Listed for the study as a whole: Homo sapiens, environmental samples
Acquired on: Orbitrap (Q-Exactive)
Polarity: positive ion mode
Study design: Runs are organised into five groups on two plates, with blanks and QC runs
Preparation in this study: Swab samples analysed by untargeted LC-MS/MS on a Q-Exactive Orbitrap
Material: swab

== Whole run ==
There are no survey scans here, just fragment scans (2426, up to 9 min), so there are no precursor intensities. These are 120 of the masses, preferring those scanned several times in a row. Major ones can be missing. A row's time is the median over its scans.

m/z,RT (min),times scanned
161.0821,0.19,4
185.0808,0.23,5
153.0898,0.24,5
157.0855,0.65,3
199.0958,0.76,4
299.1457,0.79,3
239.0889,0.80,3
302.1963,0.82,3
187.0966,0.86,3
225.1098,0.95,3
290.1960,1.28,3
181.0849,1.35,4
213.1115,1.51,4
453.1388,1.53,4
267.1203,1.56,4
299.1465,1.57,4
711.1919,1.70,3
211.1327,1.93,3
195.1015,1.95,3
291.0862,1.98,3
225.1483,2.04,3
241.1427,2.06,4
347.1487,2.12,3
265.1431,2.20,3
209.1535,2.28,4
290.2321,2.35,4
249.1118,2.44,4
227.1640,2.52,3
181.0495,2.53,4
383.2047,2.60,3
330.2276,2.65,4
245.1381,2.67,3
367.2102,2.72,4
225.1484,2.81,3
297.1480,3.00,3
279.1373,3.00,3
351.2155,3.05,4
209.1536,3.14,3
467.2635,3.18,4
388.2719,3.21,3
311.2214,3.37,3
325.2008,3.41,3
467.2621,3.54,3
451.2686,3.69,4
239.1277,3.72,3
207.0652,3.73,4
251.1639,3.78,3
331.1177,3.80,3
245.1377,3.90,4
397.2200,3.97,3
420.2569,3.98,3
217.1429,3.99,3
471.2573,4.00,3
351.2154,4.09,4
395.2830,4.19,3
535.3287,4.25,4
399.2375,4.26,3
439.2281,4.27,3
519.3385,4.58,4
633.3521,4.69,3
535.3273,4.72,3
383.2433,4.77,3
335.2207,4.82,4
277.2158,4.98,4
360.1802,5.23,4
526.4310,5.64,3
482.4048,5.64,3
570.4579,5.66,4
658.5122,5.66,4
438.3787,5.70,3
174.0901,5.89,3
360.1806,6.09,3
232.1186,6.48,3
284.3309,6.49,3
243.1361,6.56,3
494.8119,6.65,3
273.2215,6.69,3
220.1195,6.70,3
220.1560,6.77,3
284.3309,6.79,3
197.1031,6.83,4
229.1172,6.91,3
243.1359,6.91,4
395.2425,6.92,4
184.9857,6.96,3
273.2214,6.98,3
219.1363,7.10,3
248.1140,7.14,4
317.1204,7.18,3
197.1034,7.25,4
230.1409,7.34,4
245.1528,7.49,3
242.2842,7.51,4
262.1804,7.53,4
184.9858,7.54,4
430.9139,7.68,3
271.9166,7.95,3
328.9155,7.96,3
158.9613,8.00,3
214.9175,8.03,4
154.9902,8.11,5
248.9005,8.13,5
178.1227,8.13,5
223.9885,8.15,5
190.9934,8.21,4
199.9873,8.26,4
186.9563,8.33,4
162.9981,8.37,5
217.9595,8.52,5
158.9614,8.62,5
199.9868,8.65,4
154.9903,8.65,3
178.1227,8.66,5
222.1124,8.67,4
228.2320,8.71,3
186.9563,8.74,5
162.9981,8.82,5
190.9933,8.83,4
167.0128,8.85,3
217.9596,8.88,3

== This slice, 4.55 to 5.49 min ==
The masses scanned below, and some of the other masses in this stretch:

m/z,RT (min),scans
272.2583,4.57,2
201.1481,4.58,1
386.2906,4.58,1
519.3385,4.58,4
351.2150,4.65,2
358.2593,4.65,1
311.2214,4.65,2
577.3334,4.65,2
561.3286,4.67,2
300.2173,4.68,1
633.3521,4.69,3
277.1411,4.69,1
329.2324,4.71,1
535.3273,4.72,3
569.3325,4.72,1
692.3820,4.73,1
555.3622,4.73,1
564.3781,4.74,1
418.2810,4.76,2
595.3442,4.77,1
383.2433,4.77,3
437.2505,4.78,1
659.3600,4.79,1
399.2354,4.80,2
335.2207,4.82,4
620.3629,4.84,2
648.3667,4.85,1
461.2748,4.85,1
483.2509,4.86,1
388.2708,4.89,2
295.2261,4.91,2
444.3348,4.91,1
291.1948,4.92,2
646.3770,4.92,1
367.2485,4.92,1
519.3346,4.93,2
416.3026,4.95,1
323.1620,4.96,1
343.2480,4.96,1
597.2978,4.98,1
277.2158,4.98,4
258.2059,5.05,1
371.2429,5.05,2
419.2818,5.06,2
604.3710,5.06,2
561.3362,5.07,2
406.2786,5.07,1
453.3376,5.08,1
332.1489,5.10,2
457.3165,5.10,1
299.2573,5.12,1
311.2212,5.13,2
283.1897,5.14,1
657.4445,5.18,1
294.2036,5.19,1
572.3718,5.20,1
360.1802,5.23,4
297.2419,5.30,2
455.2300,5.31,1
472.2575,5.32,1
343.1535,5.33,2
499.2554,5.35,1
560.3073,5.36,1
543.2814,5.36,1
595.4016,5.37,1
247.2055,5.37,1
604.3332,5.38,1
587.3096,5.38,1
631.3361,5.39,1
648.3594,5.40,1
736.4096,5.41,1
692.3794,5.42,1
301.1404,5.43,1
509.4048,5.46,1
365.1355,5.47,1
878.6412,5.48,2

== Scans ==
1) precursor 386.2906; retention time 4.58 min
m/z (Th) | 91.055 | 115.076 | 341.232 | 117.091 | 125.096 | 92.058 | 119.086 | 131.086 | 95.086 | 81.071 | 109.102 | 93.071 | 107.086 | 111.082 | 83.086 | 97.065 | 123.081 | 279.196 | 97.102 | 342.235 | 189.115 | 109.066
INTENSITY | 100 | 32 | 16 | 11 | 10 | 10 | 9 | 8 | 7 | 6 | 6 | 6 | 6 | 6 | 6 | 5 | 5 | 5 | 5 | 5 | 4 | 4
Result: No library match. Candidate ion formulas, none certain: C21H40NO5+ 0.60. If C21H40NO5+: fragments: 341.232 C19H33O5+, 131.086 C10H11+, 119.086 C9H11+, 117.091 C6H13O2+, 115.076 C6H11O2+, 109.102 C8H13+, 107.086 C8H11+, 97.102 C7H13+, 97.065 C6H9O+, 95.086 C7H11+, 91.055 C7H7+, 83.086 C6H11+, 81.071 C6H9+.

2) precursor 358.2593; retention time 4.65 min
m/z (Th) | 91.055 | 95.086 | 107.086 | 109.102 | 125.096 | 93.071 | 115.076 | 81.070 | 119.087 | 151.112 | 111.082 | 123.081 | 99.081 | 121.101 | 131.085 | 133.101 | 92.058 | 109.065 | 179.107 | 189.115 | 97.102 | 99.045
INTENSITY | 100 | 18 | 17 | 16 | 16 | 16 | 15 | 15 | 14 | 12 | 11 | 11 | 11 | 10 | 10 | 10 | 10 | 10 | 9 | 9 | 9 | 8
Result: Ion formula probably C19H36NO5+. (p = 0.57).
Annotated peaks:
- 179.107 C11H15O2+
- 151.112 C10H15O+
- 133.101 C10H13+
- 131.085 C10H11+
- 121.101 C9H13+
- 115.076 C6H11O2+
- 109.102 C8H13+
- 109.065 C7H9O+
- 107.086 C8H11+
- 99.081 C6H11O+
- 99.045 C5H7O2+
- 97.102 C7H13+
- 95.086 C7H11+
- 91.055 C7H7+
- 81.070 C6H9+

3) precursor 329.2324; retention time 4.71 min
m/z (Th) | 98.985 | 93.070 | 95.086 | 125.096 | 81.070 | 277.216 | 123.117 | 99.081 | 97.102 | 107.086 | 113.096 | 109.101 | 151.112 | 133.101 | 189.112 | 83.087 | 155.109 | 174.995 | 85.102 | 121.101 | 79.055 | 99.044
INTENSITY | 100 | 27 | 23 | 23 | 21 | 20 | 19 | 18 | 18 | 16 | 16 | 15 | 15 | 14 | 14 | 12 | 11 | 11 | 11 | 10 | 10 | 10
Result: Composition C18H33O5+; not identified further. This ion alone may not settle the call. (p = 0.97).
Annotated peaks:
- 189.112 C9H17O4+ (loss of C9H16O)
- 151.112 C10H15O+ (loss of C8H18O4)
- 133.101 C10H13+
- 123.117 C9H15+
- 121.101 C9H13+
- 113.096 C7H13O+
- 109.101 C8H13+
- 107.086 C8H11+
- 99.081 C6H11O+
- 99.044 C5H7O2+
- 97.102 C7H13+
- 95.086 C7H11+
- 93.070 C7H9+
- 85.102 C6H13+
- 81.070 C6H9+
- 79.055 C6H7+

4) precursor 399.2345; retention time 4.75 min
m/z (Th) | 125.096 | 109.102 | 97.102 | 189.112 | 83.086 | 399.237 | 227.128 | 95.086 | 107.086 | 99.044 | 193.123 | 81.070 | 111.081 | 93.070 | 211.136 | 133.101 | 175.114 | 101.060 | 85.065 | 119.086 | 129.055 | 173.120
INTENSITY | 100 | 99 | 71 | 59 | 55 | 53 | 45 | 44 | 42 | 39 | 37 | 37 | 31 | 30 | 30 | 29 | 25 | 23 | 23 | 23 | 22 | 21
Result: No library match. Candidate ion formulas, none certain: C19H36NaO7+ 0.08. Fragments with one fitting formula: 133.101 C10H13+, 129.055 C6H9O3+, 119.086 C9H11+, 111.081 C7H11O+, 109.102 C8H13+, 107.086 C8H11+, 101.060 C5H9O2+, 99.044 C5H7O2+, 97.102 C7H13+, 95.086 C7H11+, 93.070 C7H9+, 85.065 C5H9O+, 83.086 C6H11+, 81.070 C6H9+.

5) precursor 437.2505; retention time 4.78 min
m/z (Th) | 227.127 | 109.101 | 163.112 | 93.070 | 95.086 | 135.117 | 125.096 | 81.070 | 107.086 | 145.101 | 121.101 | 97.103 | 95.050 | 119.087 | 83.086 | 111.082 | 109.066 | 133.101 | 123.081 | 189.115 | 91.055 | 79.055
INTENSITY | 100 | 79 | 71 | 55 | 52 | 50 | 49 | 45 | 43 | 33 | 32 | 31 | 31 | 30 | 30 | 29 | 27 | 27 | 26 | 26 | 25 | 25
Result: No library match. No confident formula. Fragments with one fitting formula: 163.112 C11H15O+, 145.101 C11H13+, 135.117 C10H15+, 133.101 C10H13+, 121.101 C9H13+, 109.101 C8H13+, 107.086 C8H11+, 95.086 C7H11+, 95.050 C6H7O+, 93.070 C7H9+, 91.055 C7H7+, 83.086 C6H11+, 81.070 C6H9+, 79.055 C6H7+. Possible markers: 91.055 (benzyl or tropylium).

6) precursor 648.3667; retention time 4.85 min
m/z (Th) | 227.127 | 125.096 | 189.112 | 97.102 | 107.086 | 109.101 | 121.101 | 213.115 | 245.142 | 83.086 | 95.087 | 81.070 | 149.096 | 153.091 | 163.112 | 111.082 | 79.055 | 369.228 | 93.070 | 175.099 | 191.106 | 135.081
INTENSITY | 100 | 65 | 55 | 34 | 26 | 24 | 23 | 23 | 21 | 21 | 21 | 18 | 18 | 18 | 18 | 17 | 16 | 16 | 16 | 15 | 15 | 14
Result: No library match. Candidate ion formulas, none certain: C42H50NO5+ 0.12. Fragments with one fitting formula: 149.096 C10H13O+, 121.101 C9H13+, 109.101 C8H13+, 107.086 C8H11+, 97.102 C7H13+, 93.070 C7H9+, 83.086 C6H11+, 81.070 C6H9+, 79.055 C6H7+.

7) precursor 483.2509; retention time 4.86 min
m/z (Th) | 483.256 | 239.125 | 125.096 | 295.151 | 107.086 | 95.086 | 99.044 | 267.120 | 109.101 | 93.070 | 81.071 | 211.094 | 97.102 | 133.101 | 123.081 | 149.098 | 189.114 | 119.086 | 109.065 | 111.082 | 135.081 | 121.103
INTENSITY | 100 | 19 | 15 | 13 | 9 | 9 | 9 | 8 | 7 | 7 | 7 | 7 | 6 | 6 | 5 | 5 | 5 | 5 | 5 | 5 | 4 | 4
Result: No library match. No confident formula. Fragments with one fitting formula: 133.101 C10H13+, 119.086 C9H11+, 109.101 C8H13+, 109.065 C7H9O+, 107.086 C8H11+, 99.044 C5H7O2+, 97.102 C7H13+, 95.086 C7H11+, 93.070 C7H9+.

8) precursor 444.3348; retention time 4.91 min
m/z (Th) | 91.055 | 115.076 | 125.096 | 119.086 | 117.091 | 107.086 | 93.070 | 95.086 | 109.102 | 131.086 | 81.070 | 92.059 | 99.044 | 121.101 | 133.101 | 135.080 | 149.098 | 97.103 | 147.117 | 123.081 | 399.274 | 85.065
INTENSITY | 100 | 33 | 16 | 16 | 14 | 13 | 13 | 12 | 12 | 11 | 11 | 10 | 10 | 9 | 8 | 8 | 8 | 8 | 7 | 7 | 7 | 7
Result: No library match. No confident formula. Fragments with one fitting formula: 147.117 C11H15+, 133.101 C10H13+, 131.086 C10H11+, 121.101 C9H13+, 119.086 C9H11+, 117.091 C6H13O2+, 115.076 C6H11O2+, 109.102 C8H13+, 107.086 C8H11+, 99.044 C5H7O2+, 95.086 C7H11+, 93.070 C7H9+, 91.055 C7H7+, 85.065 C5H9O+, 81.070 C6H9+. Possible markers: 91.055 (benzyl or tropylium).

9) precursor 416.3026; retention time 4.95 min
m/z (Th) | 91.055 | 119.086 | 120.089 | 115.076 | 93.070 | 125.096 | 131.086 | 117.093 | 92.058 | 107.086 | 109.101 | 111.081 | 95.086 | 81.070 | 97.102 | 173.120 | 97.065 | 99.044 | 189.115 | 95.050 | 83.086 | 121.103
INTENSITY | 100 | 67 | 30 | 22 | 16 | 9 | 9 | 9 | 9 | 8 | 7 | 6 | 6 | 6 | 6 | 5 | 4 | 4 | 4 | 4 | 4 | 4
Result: Ion formula probably C22H42NO6+. (p = 0.65).
Annotated peaks:
- 131.086 C10H11+
- 119.086 C9H11+
- 115.076 C6H11O2+
- 111.081 C7H11O+
- 109.101 C8H13+
- 107.086 C8H11+
- 99.044 C5H7O2+
- 97.102 C7H13+
- 97.065 C6H9O+
- 95.086 C7H11+
- 95.050 C6H7O+
- 93.070 C7H9+
- 91.055 C7H7+
- 83.086 C6H11+
- 81.070 C6H9+

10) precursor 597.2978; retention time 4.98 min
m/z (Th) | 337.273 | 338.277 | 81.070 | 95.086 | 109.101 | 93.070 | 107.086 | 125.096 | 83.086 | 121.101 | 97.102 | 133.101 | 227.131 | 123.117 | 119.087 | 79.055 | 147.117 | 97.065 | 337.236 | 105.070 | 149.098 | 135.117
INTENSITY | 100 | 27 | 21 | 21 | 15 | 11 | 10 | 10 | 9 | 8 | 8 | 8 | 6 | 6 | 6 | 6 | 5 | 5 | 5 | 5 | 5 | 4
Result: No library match. No confident formula. Fragments with one fitting formula: 147.117 C11H15+, 133.101 C10H13+, 123.117 C9H15+, 121.101 C9H13+, 109.101 C8H13+, 107.086 C8H11+, 97.102 C7H13+, 97.065 C6H9O+, 95.086 C7H11+, 93.070 C7H9+, 83.086 C6H11+, 81.070 C6H9+, 79.055 C6H7+.

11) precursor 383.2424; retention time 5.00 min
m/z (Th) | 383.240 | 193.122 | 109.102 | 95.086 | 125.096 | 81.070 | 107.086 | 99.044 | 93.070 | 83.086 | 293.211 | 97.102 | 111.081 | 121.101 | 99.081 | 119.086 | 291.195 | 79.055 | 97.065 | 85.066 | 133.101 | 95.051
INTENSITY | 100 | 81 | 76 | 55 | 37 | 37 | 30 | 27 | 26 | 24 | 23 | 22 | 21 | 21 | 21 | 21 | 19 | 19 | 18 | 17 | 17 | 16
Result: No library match. Candidate ion formulas, none certain: C21H35O6+ 0.84. If C21H35O6+: assigned product ions: 293.211 C18H29O3+, 291.195 C18H27O3+, 193.122 C12H17O2+, 133.101 C10H13+, 121.101 C9H13+, 119.086 C9H11+, 111.081 C7H11O+, 109.102 C8H13+, 107.086 C8H11+, 99.081 C6H11O+, 99.044 C5H7O2+, 97.102 C7H13+, 97.065 C6H9O+, 95.086 C7H11+, 93.070 C7H9+, 83.086 C6H11+, 81.070 C6H9+, 79.055 C6H7+.

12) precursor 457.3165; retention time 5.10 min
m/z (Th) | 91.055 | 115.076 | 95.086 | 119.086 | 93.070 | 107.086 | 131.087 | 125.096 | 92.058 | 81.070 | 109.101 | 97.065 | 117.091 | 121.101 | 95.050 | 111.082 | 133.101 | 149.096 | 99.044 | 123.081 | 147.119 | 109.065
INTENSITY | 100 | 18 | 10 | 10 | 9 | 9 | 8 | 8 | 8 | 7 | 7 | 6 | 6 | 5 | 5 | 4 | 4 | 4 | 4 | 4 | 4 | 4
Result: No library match. Candidate ion formulas, none certain: C25H45O7+ 0.59; C26H41N4O3+ 0.28. The first would be C25H44O7 as [M+H]+. If C25H45O7+: assigned ions: 149.096 C10H13O+, 133.101 C10H13+, 121.101 C9H13+, 119.086 C9H11+, 117.091 C6H13O2+, 115.076 C6H11O2+, 109.101 C8H13+, 107.086 C8H11+, 99.044 C5H7O2+, 97.065 C6H9O+, 95.086 C7H11+, 95.050 C6H7O+, 93.070 C7H9+, 91.055 C7H7+, 81.070 C6H9+.

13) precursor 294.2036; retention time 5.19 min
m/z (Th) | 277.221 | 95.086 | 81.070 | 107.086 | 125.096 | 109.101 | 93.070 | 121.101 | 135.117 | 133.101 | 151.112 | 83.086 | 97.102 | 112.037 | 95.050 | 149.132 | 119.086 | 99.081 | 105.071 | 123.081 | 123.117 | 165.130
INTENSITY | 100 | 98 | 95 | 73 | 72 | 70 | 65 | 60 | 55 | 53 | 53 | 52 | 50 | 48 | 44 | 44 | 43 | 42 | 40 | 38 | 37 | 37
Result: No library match. No confident formula. Fragments with one fitting formula: 123.117 C9H15+, 109.101 C8H13+, 99.081 C6H11O+, 97.102 C7H13+, 95.086 C7H11+, 93.070 C7H9+, 83.086 C6H11+, 81.070 C6H9+.

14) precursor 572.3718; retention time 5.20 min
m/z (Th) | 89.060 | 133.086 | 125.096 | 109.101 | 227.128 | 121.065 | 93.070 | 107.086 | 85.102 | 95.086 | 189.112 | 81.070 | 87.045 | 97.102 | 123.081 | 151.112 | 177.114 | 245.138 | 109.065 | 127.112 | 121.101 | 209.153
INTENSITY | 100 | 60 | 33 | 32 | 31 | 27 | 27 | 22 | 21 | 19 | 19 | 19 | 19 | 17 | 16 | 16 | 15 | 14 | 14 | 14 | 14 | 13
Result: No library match. Candidate ion formulas, none certain: C30H55NO7P+ 0.62. The first would be C30H54NO7P as [M+H]+. If C30H55NO7P+: fragment formulas: 227.128 C12H19O4+, 209.153 C13H21O2+, 189.112 C9H17O4+, 151.112 C10H15O+, 127.112 C8H15O+, 121.101 C9H13+, 121.065 C8H9O+, 109.101 C8H13+, 109.065 C7H9O+, 107.086 C8H11+, 97.102 C7H13+, 95.086 C7H11+, 93.070 C7H9+, 87.045 C4H7O2+, 85.102 C6H13+, 81.070 C6H9+.

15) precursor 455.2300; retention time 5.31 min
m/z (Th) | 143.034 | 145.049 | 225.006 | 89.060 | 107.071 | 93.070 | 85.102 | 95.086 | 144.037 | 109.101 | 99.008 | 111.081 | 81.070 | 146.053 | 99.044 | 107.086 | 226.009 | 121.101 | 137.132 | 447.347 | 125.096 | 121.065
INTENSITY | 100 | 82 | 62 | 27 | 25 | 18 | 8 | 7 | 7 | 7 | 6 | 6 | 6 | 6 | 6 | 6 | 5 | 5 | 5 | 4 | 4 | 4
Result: Ion C20H39O9S+, likely [M+H]+ of C20H38O9S; structure open. (p = 0.78). Likely class: Fatty Acyls.
Possible structures for C20H38O9S [M+H]+ (probability):
- 0.08 4-[2-(2-dodecoxyethoxy)ethoxy]-4-oxo-3-sulfobutanoic acid, CCCCCCCCCCCCOCCOCCOC(=O)C(CC(=O)O)S(=O)(=O)O
- 0.04 4-[2-(2-dodecoxyethoxy)ethoxy]-4-oxo-2-sulfobutanoic acid, CCCCCCCCCCCCOCCOCCOC(=O)CC(C(=O)O)S(=O)(=O)O
- 0.88 none of these
Annotated peaks:
- 225.006 C6H9O7S+
- 145.049 C6H9O4+
- 143.034 C6H7O4+
- 137.132 C10H17+
- 121.101 C9H13+
- 111.081 C7H11O+
- 109.101 C8H13+
- 107.086 C8H11+
- 107.071 C4H11O3+
- 99.044 C5H7O2+
- 99.008 C4H3O3+
- 95.086 C7H11+
- 93.070 C7H9+
- 89.060 C4H9O2+
- 85.102 C6H13+
- 81.070 C6H9+

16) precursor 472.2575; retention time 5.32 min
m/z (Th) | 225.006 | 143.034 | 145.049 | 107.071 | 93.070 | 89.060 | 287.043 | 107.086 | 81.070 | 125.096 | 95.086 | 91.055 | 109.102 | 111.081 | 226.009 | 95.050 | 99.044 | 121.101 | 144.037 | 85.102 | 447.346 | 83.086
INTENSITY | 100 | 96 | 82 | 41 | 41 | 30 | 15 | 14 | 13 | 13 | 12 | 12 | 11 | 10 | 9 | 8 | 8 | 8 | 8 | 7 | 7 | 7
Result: Comes out with scan 15, and the two masses fit one molecule, C20H38O9S, as [M+H]+ there and [M+NH4]+ here. The ion is then C20H42NO9S+.
Possible structures for C20H38O9S [M+NH4]+ (probability):
- 0.21 4-[2-(2-dodecoxyethoxy)ethoxy]-4-oxo-3-sulfobutanoic acid, CCCCCCCCCCCCOCCOCCOC(=O)C(CC(=O)O)S(=O)(=O)O
- 0.18 4-[2-(2-dodecoxyethoxy)ethoxy]-4-oxo-2-sulfobutanoic acid, CCCCCCCCCCCCOCCOCCOC(=O)CC(C(=O)O)S(=O)(=O)O
- 0.61 none of these
Annotated peaks:
- 287.043 C8H15O9S+ (loss of C12H27N)
- 225.006 C6H9O7S+
- 145.049 C6H9O4+
- 143.034 C6H7O4+
- 121.101 C9H13+
- 111.081 C7H11O+
- 109.102 C8H13+
- 107.086 C8H11+
- 107.071 C4H11O3+
- 99.044 C5H7O2+
- 95.086 C7H11+
- 95.050 C6H7O+
- 93.070 C7H9+
- 91.055 C7H7+
- 89.060 C4H9O2+
- 85.102 C6H13+
- 83.086 C6H11+
- 81.070 C6H9+

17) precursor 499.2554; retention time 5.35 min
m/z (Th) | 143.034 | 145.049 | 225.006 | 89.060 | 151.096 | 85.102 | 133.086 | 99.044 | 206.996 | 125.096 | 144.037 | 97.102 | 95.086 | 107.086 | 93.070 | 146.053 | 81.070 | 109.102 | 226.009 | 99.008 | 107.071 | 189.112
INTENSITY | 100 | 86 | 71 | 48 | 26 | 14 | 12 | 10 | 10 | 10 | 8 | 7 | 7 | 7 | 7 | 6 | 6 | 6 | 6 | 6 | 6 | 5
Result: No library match. No confident formula. Fragments with one fitting formula: 133.086 C6H13O3+, 109.102 C8H13+, 107.086 C8H11+, 107.071 C4H11O3+, 99.044 C5H7O2+, 99.008 C4H3O3+, 97.102 C7H13+, 95.086 C7H11+, 93.070 C7H9+, 89.060 C4H9O2+, 85.102 C6H13+, 81.070 C6H9+. Possible markers: 89.060 (polyethylene glycol unit).

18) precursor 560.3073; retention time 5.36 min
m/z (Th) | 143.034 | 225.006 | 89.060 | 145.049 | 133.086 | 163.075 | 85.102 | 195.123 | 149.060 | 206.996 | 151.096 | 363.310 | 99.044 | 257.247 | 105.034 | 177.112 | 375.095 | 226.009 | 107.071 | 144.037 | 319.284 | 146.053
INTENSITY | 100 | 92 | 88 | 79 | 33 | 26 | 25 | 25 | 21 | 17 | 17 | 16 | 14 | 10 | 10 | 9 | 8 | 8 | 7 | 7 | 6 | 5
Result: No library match. No confident formula. Fragments with one fitting formula: 133.086 C6H13O3+, 107.071 C4H11O3+, 99.044 C5H7O2+, 89.060 C4H9O2+, 85.102 C6H13+. Possible markers: 133.086 (polyethylene glycol unit), 89.060 (polyethylene glycol unit).

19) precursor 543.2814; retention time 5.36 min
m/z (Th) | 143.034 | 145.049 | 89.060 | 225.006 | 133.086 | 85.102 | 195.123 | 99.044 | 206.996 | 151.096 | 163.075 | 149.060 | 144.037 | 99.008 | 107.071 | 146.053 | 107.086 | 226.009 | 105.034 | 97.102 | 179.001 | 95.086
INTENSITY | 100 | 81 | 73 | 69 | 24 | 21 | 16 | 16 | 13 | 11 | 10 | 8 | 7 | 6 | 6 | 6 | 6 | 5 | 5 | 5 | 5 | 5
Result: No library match. No confident formula. Fragments with one fitting formula: 133.086 C6H13O3+, 107.086 C8H11+, 107.071 C4H11O3+, 99.044 C5H7O2+, 99.008 C4H3O3+, 97.102 C7H13+, 89.060 C4H9O2+, 85.102 C6H13+. Possible markers: 133.086 (polyethylene glycol unit), 89.060 (polyethylene glycol unit).

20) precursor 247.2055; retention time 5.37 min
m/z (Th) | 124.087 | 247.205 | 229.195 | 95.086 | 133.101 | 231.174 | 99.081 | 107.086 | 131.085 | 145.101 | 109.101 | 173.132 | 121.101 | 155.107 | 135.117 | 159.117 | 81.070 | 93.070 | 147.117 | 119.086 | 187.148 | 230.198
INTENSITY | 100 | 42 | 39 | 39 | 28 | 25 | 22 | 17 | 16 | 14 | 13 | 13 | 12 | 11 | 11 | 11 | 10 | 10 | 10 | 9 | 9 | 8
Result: Composition C17H27O+; not identified further. (p = 1.00).
Annotated peaks:
- 247.205 precursor
- 231.174 C16H23O+ (loss of CH4)
- 229.195 C17H25+ (loss of H2O)
- 187.148 C14H19+ (loss of C3H8O)
- 173.132 C13H17+ (loss of C4H10O)
- 159.117 C12H15+ (loss of C5H12O)
- 147.117 C11H15+ (loss of C6H12O)
- 145.101 C11H13+ (loss of C6H14O)
- 135.117 C10H15+ (loss of C7H12O)
- 133.101 C10H13+ (loss of C7H14O)
- 131.085 C10H11+ (loss of C7H16O)
- 121.101 C9H13+ (loss of C8H14O)
- 119.086 C9H11+ (loss of C8H16O)
- 109.101 C8H13+ (loss of C9H14O)
- 107.086 C8H11+ (loss of C9H16O)
- 99.081 C6H11O+ (loss of C11H16)
- 95.086 C7H11+ (loss of C10H16O)
- 93.070 C7H9+ (loss of C10H18O)
- 81.070 C6H9+ (loss of C11H18O)

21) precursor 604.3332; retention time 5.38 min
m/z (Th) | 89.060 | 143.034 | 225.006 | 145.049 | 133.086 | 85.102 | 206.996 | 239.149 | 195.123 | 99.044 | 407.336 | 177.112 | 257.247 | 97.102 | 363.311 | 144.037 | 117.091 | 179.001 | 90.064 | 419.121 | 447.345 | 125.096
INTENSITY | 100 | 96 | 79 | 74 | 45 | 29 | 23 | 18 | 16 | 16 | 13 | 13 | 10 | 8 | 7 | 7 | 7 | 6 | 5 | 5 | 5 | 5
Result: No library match. No confident formula. Fragments with one fitting formula: 133.086 C6H13O3+, 117.091 C6H13O2+, 99.044 C5H7O2+, 97.102 C7H13+, 89.060 C4H9O2+, 85.102 C6H13+. Possible markers: 133.086 (polyethylene glycol unit), 89.060 (polyethylene glycol unit).

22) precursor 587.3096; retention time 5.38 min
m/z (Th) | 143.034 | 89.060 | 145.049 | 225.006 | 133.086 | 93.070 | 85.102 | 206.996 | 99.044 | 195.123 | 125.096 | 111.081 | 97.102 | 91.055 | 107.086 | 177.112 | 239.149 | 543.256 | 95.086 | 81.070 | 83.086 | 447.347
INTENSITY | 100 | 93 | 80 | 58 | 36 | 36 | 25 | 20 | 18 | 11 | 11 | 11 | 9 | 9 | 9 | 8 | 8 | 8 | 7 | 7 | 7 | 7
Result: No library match. No confident formula. Fragments with one fitting formula: 133.086 C6H13O3+, 111.081 C7H11O+, 107.086 C8H11+, 99.044 C5H7O2+, 97.102 C7H13+, 95.086 C7H11+, 93.070 C7H9+, 91.055 C7H7+, 89.060 C4H9O2+, 85.102 C6H13+, 83.086 C6H11+, 81.070 C6H9+. Possible markers: 133.086 (polyethylene glycol unit), 89.060 (polyethylene glycol unit).

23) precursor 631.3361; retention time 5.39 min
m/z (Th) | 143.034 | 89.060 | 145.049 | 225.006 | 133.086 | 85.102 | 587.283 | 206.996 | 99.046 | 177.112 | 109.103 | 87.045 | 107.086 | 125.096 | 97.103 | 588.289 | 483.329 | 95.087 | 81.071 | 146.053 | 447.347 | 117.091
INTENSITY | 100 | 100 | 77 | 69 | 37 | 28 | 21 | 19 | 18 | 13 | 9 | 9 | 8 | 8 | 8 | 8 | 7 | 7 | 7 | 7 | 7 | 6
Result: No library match. No confident formula. Fragments with one fitting formula: 133.086 C6H13O3+, 117.091 C6H13O2+, 107.086 C8H11+, 89.060 C4H9O2+, 87.045 C4H7O2+, 85.102 C6H13+, 81.071 C6H9+. Possible markers: 133.086 (polyethylene glycol unit), 89.060 (polyethylene glycol unit).

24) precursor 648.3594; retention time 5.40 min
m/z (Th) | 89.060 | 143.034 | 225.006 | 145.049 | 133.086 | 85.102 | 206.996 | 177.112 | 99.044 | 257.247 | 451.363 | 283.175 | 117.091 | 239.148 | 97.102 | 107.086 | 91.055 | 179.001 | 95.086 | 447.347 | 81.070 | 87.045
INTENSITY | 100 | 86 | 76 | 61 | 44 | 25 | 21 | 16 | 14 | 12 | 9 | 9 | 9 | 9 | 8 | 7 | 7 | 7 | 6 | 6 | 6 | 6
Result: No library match. No confident formula. Fragments with one fitting formula: 133.086 C6H13O3+, 117.091 C6H13O2+, 107.086 C8H11+, 99.044 C5H7O2+, 97.102 C7H13+, 95.086 C7H11+, 91.055 C7H7+, 89.060 C4H9O2+, 87.045 C4H7O2+, 85.102 C6H13+, 81.070 C6H9+. Possible markers: 133.086 (polyethylene glycol unit), 89.060 (polyethylene glycol unit).

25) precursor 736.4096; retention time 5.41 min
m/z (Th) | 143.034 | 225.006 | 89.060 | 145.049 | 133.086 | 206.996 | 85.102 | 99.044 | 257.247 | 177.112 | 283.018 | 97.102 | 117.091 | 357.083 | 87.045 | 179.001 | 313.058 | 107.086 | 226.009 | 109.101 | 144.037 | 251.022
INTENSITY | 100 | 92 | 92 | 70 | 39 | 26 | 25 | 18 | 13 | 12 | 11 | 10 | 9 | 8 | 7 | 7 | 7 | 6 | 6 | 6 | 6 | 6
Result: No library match. No confident formula. Fragments with one fitting formula: 133.086 C6H13O3+, 117.091 C6H13O2+, 109.101 C8H13+, 107.086 C8H11+, 99.044 C5H7O2+, 97.102 C7H13+, 89.060 C4H9O2+, 87.045 C4H7O2+, 85.102 C6H13+. Possible markers: 133.086 (polyethylene glycol unit), 89.060 (polyethylene glycol unit).

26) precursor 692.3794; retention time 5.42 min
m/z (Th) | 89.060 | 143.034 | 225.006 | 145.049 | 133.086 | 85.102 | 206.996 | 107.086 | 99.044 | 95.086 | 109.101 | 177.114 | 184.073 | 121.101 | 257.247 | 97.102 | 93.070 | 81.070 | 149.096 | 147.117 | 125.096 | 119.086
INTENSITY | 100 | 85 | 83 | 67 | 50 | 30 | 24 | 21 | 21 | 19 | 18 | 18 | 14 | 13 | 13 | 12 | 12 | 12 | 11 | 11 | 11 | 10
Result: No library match. Candidate ion formulas, none certain: C40H54NO9+ 0.40. Fragments with one fitting formula: 147.117 C11H15+, 133.086 C6H13O3+, 121.101 C9H13+, 119.086 C9H11+, 109.101 C8H13+, 107.086 C8H11+, 99.044 C5H7O2+, 97.102 C7H13+, 95.086 C7H11+, 93.070 C7H9+, 89.060 C4H9O2+, 85.102 C6H13+, 81.070 C6H9+. Possible markers: 133.086 (polyethylene glycol unit), 89.060 (polyethylene glycol unit).

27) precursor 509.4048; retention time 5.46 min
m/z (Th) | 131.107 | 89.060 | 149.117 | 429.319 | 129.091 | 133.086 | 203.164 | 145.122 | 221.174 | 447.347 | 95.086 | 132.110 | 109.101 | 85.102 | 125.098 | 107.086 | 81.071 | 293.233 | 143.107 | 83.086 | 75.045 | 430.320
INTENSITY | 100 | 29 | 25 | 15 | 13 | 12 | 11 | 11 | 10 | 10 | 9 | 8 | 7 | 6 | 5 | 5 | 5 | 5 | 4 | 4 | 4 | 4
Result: Ion C27H57O8+, likely [M+H]+ of C27H56O8; structure open. (p = 0.77). Likely class: Organooxygen compounds.
Possible structures for C27H56O8 [M+H]+ (probability):
- 0.15 OCCCCOCCCCOCCCCOCCCCOCCCCOCCCCOCCCO (in silico)
- 0.85 none of these
Annotated peaks:
- 293.233 C15H33O5+
- 221.174 C11H25O4+
- 203.164 C11H23O3+
- 149.117 C7H17O3+
- 145.122 C8H17O2+
- 143.107 C8H15O2+
- 131.107 C7H15O2+
- 129.091 C7H13O2+
- 109.101 C8H13+
- 107.086 C8H11+
- 95.086 C7H11+
- 85.102 C6H13+
- 83.086 C6H11+
- 81.071 C6H9+
- 75.045 C3H7O2+

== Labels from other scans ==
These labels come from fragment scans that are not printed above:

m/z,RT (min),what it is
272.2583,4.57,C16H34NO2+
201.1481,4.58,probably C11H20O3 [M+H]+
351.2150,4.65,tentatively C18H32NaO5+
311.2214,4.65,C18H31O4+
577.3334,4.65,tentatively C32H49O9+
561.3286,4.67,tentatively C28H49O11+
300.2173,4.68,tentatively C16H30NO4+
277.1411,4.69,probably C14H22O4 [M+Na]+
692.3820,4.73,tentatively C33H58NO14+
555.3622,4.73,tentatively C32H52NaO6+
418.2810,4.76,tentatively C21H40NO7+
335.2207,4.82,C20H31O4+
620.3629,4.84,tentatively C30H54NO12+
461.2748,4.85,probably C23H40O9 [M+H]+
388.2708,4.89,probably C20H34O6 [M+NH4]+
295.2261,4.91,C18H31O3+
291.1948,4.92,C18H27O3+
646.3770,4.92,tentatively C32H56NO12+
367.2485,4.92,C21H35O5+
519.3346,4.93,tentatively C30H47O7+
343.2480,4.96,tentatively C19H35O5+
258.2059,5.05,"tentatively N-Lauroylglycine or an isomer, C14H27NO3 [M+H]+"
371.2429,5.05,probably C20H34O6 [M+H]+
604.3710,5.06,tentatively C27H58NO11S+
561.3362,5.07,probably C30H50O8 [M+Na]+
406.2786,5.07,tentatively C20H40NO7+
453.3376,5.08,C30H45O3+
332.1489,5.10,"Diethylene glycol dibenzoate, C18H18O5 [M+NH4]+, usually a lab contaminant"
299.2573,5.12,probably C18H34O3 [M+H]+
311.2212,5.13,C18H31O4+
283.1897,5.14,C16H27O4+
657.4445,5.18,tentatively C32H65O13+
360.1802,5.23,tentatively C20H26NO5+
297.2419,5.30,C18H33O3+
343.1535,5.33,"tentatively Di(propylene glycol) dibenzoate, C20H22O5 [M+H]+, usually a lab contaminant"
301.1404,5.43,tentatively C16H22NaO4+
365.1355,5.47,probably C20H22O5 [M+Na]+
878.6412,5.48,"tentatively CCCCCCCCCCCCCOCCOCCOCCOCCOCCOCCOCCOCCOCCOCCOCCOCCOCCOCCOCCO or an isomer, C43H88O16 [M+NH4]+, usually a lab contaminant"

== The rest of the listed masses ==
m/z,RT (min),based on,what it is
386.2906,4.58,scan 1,unknown
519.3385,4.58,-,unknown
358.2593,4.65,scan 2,tentatively C19H36NO5+
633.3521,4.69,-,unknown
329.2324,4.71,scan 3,probably C18H33O5+
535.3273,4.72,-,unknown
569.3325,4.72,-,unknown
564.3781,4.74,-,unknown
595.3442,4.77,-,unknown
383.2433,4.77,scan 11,unknown
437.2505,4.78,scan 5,unknown
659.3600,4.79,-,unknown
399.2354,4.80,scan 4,unknown
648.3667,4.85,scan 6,unknown
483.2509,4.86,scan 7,unknown
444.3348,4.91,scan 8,unknown
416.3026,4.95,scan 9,tentatively C22H42NO6+
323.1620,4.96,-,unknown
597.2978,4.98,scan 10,unknown
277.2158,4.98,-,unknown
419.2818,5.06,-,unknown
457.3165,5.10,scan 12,unknown
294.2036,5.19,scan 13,unknown
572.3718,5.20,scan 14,unknown
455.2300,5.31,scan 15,"probably C20H38O9S [M+H]+, in a PEG-type series, so probably a contaminant"
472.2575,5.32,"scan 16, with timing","probably [M+NH4]+ of the molecule that gives 455.2300 (C20H38O9S), in a PEG-type series, so probably a contaminant"
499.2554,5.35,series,"probably an ethoxylated polymer, in a series 44.026 Da apart in neutral mass"
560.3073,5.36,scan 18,unknown
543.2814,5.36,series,"probably an ethoxylated polymer, in a series 44.026 Da apart in neutral mass"
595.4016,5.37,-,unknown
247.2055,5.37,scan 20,C17H27O+
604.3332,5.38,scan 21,unknown
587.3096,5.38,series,"probably an ethoxylated polymer, in a series 44.026 Da apart in neutral mass"
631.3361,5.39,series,"probably an ethoxylated polymer, in a series 44.026 Da apart in neutral mass"
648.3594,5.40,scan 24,unknown
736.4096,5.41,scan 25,unknown
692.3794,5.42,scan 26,unknown
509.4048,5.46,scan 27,"probably C27H56O8 [M+H]+, in a PEG-type series, so probably a contaminant"

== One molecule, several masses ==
- At 5.31 min, 2 masses probably come from one molecule, C20H38O9S, in a PEG-type series, so probably a contaminant: 455.2300 [M+H]+ and 472.2575 [M+NH4]+.